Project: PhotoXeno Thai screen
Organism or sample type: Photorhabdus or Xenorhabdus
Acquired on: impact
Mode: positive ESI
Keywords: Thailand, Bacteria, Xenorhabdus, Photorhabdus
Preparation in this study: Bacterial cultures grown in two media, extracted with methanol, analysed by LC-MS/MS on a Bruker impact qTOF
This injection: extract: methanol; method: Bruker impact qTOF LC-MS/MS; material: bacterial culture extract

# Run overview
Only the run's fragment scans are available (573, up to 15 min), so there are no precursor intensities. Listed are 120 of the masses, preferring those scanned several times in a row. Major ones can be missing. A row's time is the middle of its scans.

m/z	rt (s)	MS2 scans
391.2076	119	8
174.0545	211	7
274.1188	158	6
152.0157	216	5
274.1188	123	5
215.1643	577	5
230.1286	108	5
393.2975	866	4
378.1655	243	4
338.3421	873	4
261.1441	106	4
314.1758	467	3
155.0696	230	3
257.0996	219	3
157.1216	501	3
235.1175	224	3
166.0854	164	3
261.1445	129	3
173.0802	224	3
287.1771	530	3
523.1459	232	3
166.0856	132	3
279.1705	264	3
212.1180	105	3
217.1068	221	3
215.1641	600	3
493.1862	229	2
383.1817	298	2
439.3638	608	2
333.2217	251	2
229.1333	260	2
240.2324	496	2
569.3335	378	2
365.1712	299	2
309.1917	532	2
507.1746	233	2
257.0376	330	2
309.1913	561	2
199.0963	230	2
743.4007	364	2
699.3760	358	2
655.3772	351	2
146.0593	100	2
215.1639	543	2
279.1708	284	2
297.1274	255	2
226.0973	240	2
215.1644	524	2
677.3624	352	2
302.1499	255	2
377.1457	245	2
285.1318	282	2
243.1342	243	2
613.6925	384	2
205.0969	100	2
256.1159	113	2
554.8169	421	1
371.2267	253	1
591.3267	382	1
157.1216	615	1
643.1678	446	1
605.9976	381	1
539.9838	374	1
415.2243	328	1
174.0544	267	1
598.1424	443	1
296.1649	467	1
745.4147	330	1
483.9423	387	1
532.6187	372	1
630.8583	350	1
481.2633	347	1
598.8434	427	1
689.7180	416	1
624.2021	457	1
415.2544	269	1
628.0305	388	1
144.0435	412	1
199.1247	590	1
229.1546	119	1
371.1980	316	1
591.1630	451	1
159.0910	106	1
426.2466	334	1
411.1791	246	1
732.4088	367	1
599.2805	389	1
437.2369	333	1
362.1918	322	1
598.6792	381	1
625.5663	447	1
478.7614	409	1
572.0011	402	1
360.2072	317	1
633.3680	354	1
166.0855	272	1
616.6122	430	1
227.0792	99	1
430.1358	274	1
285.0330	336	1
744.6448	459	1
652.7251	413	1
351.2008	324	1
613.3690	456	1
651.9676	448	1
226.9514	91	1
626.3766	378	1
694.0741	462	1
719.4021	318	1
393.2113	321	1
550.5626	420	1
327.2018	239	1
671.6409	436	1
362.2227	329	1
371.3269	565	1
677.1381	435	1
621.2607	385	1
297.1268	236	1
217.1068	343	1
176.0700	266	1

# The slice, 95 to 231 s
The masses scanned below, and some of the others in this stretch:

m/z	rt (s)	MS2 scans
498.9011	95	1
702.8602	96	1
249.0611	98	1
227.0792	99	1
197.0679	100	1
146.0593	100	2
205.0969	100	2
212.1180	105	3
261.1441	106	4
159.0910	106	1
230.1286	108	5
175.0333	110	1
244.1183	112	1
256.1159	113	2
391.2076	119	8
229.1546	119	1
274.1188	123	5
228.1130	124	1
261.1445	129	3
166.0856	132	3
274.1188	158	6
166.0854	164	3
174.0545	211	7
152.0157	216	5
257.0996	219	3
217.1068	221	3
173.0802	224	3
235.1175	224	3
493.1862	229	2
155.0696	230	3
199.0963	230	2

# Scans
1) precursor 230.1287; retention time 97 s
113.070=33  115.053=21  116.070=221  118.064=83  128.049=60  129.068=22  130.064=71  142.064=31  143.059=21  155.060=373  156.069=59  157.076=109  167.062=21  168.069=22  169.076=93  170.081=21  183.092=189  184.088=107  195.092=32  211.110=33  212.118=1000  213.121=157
Precursor loses H2O to 212.118, C2H6O to 184.088. Formula candidates: C13H16N3O+ 0.35. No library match.

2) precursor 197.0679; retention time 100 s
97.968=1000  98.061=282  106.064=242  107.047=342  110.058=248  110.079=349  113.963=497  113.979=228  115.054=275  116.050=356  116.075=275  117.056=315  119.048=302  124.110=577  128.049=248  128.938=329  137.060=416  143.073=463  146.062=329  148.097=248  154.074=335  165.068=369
Ion formula probably C10H10N2NaO+. Another ion of the same compound would help confirm this. Some main peaks are unassigned, so the spectrum may be mixed.

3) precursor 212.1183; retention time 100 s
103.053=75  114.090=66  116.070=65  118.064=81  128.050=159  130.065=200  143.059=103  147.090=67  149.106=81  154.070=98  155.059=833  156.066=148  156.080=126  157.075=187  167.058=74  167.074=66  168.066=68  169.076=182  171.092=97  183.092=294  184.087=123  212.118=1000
Precursor loses C2H4 to 184.087. Formula candidates: C13H14N3+ 0.35. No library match.

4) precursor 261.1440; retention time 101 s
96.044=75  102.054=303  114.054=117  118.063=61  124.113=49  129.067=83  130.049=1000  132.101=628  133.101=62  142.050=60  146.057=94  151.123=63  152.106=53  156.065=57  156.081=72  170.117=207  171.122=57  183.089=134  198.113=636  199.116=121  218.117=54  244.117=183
C11H21N2O5+; most likely C11H20N2O5 as [M+H]+. No structure assigned. Estimated probability 0.80.
Peak assignments:
  96.044 = C5H6NO+
  102.054 = C4H8NO2+
  114.054 = C5H8NO2+
  118.063 = C8H8N+
  124.113 = C8H14N+
  130.049 = C5H8NO3+
  132.101 = C6H14NO2+
  142.050 = C6H8NO3+
  151.123 = C9H15N2+
  152.106 = C9H14NO+
  156.065 = C7H10NO3+
  170.117 = C9H16NO2+ (C2H5NO3 lost)
  198.113 = C10H16NO3+ (CH5NO2 lost)
  244.117 = C11H18NO5+ (NH3 lost)

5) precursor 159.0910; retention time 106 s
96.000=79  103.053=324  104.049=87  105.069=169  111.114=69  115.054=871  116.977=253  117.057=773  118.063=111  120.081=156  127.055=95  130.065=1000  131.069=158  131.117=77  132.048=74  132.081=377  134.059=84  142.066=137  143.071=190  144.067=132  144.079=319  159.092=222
C10H11N2+; most likely C10H10N2 as [M+H]+. No structure assigned. Estimated probability 0.88.
Structure candidates for C10H10N2 [M+H]+, most likely first:
  1,2,3,4-tetrahydropyrrolo[2,3-b]indole, c1ccc2c3c([nH]c2c1)NCC3 (0.39)
  3-(aziridin-2-yl)-1H-indole, c1ccc2c(C3CN3)c[nH]c2c1 (0.10)
  2-(1H-indol-3-yl)ethanimine, N=CCc1c[nH]c2ccccc12 (0.06)
  not listed (0.45)
Peak assignments:
  103.053 = C8H7+ (C2H4N2 lost)
  104.049 = C7H6N+ (C3H5N lost)
  105.069 = C8H9+ (C2H2N2 lost)
  115.054 = C9H7+ (CH4N2 lost)
  120.081 = C8H10N+ (C2HN lost)
  130.065 = C9H8N+ (CH3N lost)
  132.081 = C9H10N+ (HCN lost)
  142.066 = C10H8N+ (NH3 lost)
  159.092 = precursor

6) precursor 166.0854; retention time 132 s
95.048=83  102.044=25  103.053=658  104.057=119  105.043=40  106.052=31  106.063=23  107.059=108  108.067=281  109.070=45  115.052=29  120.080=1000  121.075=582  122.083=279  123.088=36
C9H12NO2+; most likely C9H11NO2 as [M+H]+. No structure assigned. Estimated probability 0.99.
Structure candidates for C9H11NO2 [M+H]+, most likely first:
  Phenylalanine, NC(Cc1ccccc1)C(=O)O (0.29)
  not listed (0.71)
Peak assignments:
  95.048 = C6H7O+ (C3H5NO lost)
  103.053 = C8H7+ (CH5NO2 lost)
  120.080 = C8H10N+ (CH2O2 lost)

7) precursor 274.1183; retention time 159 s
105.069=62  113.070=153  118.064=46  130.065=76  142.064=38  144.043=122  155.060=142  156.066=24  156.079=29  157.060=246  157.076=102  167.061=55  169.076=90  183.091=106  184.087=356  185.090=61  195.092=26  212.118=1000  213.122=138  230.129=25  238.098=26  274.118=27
C14H16N3O3+; most likely C14H15N3O3 as [M+H]+. No structure assigned. Estimated probability 0.78.
Peak assignments:
  105.069 = C8H9+
  113.070 = C5H9N2O+
  118.064 = C8H8N+
  130.065 = C9H8N+
  144.043 = C9H6NO+
  155.060 = C10H7N2+
  157.060 = C6H9N2O3+
  157.076 = C10H9N2+
  167.061 = C11H7N2+
  169.076 = C11H9N2+
  183.091 = C12H11N2+ (C2H5NO3 lost)
  184.087 = C11H10N3+ (C3H6O3 lost)
  212.118 = C13H14N3+ (CH2O3 lost)
  274.118 = precursor

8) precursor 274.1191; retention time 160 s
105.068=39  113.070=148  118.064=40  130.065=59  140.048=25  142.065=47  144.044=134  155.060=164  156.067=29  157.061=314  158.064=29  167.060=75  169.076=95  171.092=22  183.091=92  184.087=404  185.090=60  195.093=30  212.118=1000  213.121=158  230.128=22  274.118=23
C14H16N3O3+; most likely C14H15N3O3 as [M+H]+. No structure assigned. Estimated probability 0.78.
Peak assignments:
  113.070 = C5H9N2O+
  118.064 = C8H8N+
  130.065 = C9H8N+
  142.065 = C10H8N+
  144.044 = C9H6NO+
  155.060 = C10H7N2+
  157.061 = C6H9N2O3+
  167.060 = C11H7N2+
  169.076 = C11H9N2+
  183.091 = C12H11N2+ (C2H5NO3 lost)
  184.087 = C11H10N3+ (C3H6O3 lost)
  212.118 = C13H14N3+ (CH2O3 lost)
  274.118 = precursor

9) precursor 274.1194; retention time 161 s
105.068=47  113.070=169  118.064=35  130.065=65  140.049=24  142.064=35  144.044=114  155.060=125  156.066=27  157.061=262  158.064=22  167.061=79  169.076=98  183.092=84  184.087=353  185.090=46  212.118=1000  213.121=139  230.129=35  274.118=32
C14H16N3O3+; most likely C14H15N3O3 as [M+H]+. No structure assigned. Estimated probability 0.78.
Peak assignments:
  105.068 = C8H9+
  113.070 = C5H9N2O+
  130.065 = C9H8N+
  144.044 = C9H6NO+
  155.060 = C10H7N2+
  157.061 = C6H9N2O3+
  167.061 = C11H7N2+
  169.076 = C11H9N2+
  183.092 = C12H11N2+ (C2H5NO3 lost)
  184.087 = C11H10N3+ (C3H6O3 lost)
  212.118 = C13H14N3+ (CH2O3 lost)
  274.118 = precursor

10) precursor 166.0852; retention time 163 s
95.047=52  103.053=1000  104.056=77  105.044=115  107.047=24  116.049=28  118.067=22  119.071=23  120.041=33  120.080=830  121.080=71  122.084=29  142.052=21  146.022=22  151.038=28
[M+H]+ of C9H11NO2; probably Phenylalanine, NC(Cc1ccccc1)C(=O)O or a near isomer. Estimated probability 0.72.
Structure candidates for C9H11NO2 [M+H]+, most likely first:
  Phenylalanine, NC(Cc1ccccc1)C(=O)O (0.45)
  not listed (0.55)
Peak assignments:
  95.047 = C6H7O+ (C3H5NO lost)
  103.053 = C8H7+ (CH5NO2 lost)
  120.080 = C8H10N+ (CH2O2 lost)

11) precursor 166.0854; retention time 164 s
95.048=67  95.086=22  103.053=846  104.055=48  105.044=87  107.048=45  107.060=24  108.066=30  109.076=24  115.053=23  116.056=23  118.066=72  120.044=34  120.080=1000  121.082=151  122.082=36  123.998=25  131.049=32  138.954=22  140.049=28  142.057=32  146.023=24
[M+H]+ of C9H11NO2; probably Phenylalanine, NC(Cc1ccccc1)C(=O)O or a near isomer. Estimated probability 0.71. Class: Carboxylic acids and derivatives.
Structure candidates for C9H11NO2 [M+H]+, most likely first:
  Phenylalanine, NC(Cc1ccccc1)C(=O)O (0.45)
  not listed (0.55)
Peak assignments:
  95.048 = C6H7O+ (C3H5NO lost)
  103.053 = C8H7+ (CH5NO2 lost)
  107.048 = C7H7O+ (C2H5NO lost)
  118.066 = C8H8N+ (CH4O2 lost)
  120.080 = C8H10N+ (CH2O2 lost)

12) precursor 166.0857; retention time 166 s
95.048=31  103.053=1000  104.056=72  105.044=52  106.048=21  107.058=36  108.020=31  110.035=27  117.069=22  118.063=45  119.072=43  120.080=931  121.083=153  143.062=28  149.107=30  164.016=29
Tentatively Phenylalanine, NC(Cc1ccccc1)C(=O)O or a related isomer (C9H11NO2, [M+H]+). Estimated probability 0.70. Class: Carboxylic acids and derivatives.
Structure candidates for C9H11NO2 [M+H]+, most likely first:
  Phenylalanine, NC(Cc1ccccc1)C(=O)O (0.44)
  not listed (0.56)
Peak assignments:
  103.053 = C8H7+ (CH5NO2 lost)
  118.063 = C8H8N+ (CH4O2 lost)
  120.080 = C8H10N+ (CH2O2 lost)

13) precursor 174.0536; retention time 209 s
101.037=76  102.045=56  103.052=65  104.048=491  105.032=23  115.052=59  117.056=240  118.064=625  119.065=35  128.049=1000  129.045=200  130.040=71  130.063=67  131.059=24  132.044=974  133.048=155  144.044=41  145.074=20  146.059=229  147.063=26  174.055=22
The ion is C10H8NO2+. Estimated probability 1.00.
Peak assignments:
  101.037 = C8H5+ (C2H3NO2 lost)
  103.052 = C8H7+ (C2HNO2 lost)
  104.048 = C7H6N+ (C3H2O2 lost)
  115.052 = C9H7+ (CHNO2 lost)
  118.064 = C8H8N+ (C2O2 lost)
  128.049 = C9H6N+ (CH2O2 lost)
  130.063 = C9H8N+ (CO2 lost)
  132.044 = C8H6NO+ (C2H2O lost)
  144.044 = C9H6NO+ (CH2O lost)
  146.059 = C9H8NO+ (CO lost)
  174.055 = precursor

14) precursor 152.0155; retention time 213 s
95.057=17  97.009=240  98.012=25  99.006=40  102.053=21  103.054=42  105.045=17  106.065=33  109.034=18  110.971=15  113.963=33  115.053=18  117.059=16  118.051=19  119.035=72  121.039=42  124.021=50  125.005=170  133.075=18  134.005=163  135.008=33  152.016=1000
C7H6NOS+; most likely C7H5NOS as [M+H]+. No structure assigned. Estimated probability 0.93.
Peak assignments:
  97.009 = C5H5S+ (C2HNO lost)
  124.021 = C6H6NS+ (CO lost)
  125.005 = C6H5OS+ (HCN lost)
  134.005 = C7H4NS+ (H2O lost)
  152.016 = precursor

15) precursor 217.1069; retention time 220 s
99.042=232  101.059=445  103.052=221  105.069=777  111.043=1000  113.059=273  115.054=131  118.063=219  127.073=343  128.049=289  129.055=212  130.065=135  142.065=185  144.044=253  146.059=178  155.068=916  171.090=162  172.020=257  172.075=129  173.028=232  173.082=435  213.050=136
Tentatively Azimexon, CC(C)(N1CC1C#N)N1CC1C(N)=O (C9H14N4O, [M+Na]+). This scan alone may not settle the call. Estimated probability 0.59.
Structure candidates for C9H14N4O [M+Na]+, most likely first:
  Azimexon, CC(C)(N1CC1C#N)N1CC1C(N)=O (0.59)
  not listed (0.41)

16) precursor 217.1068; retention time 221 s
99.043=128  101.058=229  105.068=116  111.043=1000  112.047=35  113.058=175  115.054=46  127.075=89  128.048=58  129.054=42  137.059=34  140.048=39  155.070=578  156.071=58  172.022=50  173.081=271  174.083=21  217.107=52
Tentatively Lactone G (AA-DEG), O=C1CCCCC(=O)OCCOCCO1 or a related isomer (C10H16O5, [M+H]+). Estimated probability 0.53.
Structure candidates, most likely first:
  Lactone G (AA-DEG), O=C1CCCCC(=O)OCCOCCO1 as [M+H]+ (0.20)
  bis(2-hydroxyethyl) hexanedioate, O=C(CCCCC(=O)OCCO)OCCO as [M+H-H2O]+ (0.20)
  not listed (0.60)
Peak assignments:
  99.043 = C5H7O2+
  101.058 = C5H9O2+
  105.068 = C8H9+
  111.043 = C6H7O2+
  113.058 = C6H9O2+
  115.054 = C9H7+
  127.075 = C7H11O2+ (C3H6O3 lost)
  129.054 = C6H9O3+ (C4H8O2 lost)
  155.070 = C8H11O3+ (C2H6O2 lost)
  173.081 = C8H13O4+ (C2H4O lost)
  217.107 = precursor

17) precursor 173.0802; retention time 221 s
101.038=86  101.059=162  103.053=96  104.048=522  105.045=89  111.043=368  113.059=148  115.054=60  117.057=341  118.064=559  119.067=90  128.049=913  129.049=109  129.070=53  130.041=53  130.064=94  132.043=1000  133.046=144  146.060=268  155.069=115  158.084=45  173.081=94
Ion formula probably C8H13O4+. This scan alone may not settle the call. Some main peaks are unassigned, so the spectrum may be mixed.

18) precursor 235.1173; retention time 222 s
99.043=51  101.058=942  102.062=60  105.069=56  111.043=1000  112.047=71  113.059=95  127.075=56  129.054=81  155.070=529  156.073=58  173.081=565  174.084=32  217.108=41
Ion formula probably C10H19O6+. This scan alone may not settle the call. Estimated probability 0.51.
Structure candidates for C10H18O6 [M+H]+, most likely first:
  6-[2-(2-hydroxyethoxy)ethoxy]-6-oxohexanoic acid, O=C(O)CCCCC(=O)OCCOCCO (0.24)
  bis(2-hydroxyethyl) hexanedioate, O=C(CCCCC(=O)OCCO)OCCO (0.08)
  not listed (0.68)
Peak assignments:
  99.043 = C5H7O2+
  101.058 = C5H9O2+
  105.069 = C8H9+
  111.043 = C6H7O2+
  113.059 = C6H9O2+
  127.075 = C7H11O2+
  129.054 = C6H9O3+
  155.070 = C8H11O3+
  173.081 = C8H13O4+ (C2H6O2 lost)
  217.108 = C10H17O5+ (H2O lost)

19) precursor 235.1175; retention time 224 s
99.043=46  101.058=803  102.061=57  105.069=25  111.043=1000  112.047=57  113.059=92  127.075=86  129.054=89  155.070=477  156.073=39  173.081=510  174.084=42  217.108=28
Ion formula probably C10H19O6+. This scan alone may not settle the call. Estimated probability 0.60.
Structure candidates for C10H18O6 [M+H]+, most likely first:
  6-[2-(2-hydroxyethoxy)ethoxy]-6-oxohexanoic acid, O=C(O)CCCCC(=O)OCCOCCO (0.28)
  bis(2-hydroxyethyl) hexanedioate, O=C(CCCCC(=O)OCCO)OCCO (0.10)
  not listed (0.62)
Peak assignments:
  99.043 = C5H7O2+
  101.058 = C5H9O2+
  111.043 = C6H7O2+
  113.059 = C6H9O2+
  127.075 = C7H11O2+
  129.054 = C6H9O3+
  155.070 = C8H11O3+
  173.081 = C8H13O4+ (C2H6O2 lost)

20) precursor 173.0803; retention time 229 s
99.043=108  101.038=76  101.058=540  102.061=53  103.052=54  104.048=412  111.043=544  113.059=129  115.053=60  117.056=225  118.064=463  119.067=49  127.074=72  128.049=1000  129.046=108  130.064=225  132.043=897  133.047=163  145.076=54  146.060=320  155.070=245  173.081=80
The ion is C8H13O4+. This scan alone may not settle the call. Some main peaks are unassigned, so the spectrum may be mixed.

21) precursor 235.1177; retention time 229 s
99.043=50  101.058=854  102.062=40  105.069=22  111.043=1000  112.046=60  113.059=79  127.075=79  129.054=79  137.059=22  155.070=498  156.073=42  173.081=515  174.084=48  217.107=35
C10H19O6+; most likely C10H18O6 as [M+H]+. No structure assigned. This scan alone may not settle the call. Estimated probability 0.83.
Structure candidates for C10H18O6 [M+H]+, most likely first:
  6-[2-(2-hydroxyethoxy)ethoxy]-6-oxohexanoic acid, O=C(O)CCCCC(=O)OCCOCCO (0.43)
  bis(2-hydroxyethyl) hexanedioate, O=C(CCCCC(=O)OCCO)OCCO (0.14)
  not listed (0.43)
Peak assignments:
  99.043 = C5H7O2+
  101.058 = C5H9O2+
  111.043 = C6H7O2+
  113.059 = C6H9O2+
  127.075 = C7H11O2+
  129.054 = C6H9O3+
  155.070 = C8H11O3+
  173.081 = C8H13O4+ (C2H6O2 lost)

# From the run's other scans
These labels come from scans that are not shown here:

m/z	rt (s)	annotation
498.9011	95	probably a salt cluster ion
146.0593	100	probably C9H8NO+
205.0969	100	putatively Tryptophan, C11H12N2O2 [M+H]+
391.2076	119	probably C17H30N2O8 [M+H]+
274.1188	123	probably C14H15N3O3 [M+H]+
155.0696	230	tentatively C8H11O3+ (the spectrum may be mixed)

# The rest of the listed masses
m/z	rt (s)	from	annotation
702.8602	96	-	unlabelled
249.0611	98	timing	probably [M+2Na-H]+ of the molecule that gives 205.0969 (putatively Tryptophan)
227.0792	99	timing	probably [M+Na]+ of the molecule that gives 205.0969 (putatively Tryptophan)
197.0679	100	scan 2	tentatively C10H10N2NaO+ (the spectrum may be mixed)
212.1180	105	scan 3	unlabelled
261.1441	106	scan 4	probably C11H20N2O5 [M+H]+
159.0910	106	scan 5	probably C10H10N2 [M+H]+
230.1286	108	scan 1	unlabelled
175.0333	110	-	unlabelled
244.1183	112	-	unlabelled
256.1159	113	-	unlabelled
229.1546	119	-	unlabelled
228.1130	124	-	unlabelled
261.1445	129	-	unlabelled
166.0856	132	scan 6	probably C9H11NO2 [M+H]+
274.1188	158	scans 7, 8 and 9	probably C14H15N3O3 [M+H]+
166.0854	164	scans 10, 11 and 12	likely Phenylalanine or an isomer, C9H11NO2 [M+H]+
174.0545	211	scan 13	C10H8NO2+
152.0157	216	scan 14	probably C7H5NOS [M+H]+
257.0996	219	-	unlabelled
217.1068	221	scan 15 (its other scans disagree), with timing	tentatively Azimexon, C9H14N4O [M+Na]+, though it may just be [M+H-H2O]+ of the molecule that gives 235.1175 (C10H18O6)
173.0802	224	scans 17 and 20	tentatively C8H13O4+ (the spectrum may be mixed)
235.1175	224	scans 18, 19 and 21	probably C10H18O6 [M+H]+
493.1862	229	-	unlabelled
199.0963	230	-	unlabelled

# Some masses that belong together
- At 100 s, 3 masses probably come from one molecule, putatively Tryptophan (C11H12N2O2): 205.0969 [M+H]+, 227.0792 [M+Na]+ and 249.0611 [M+2Na-H]+.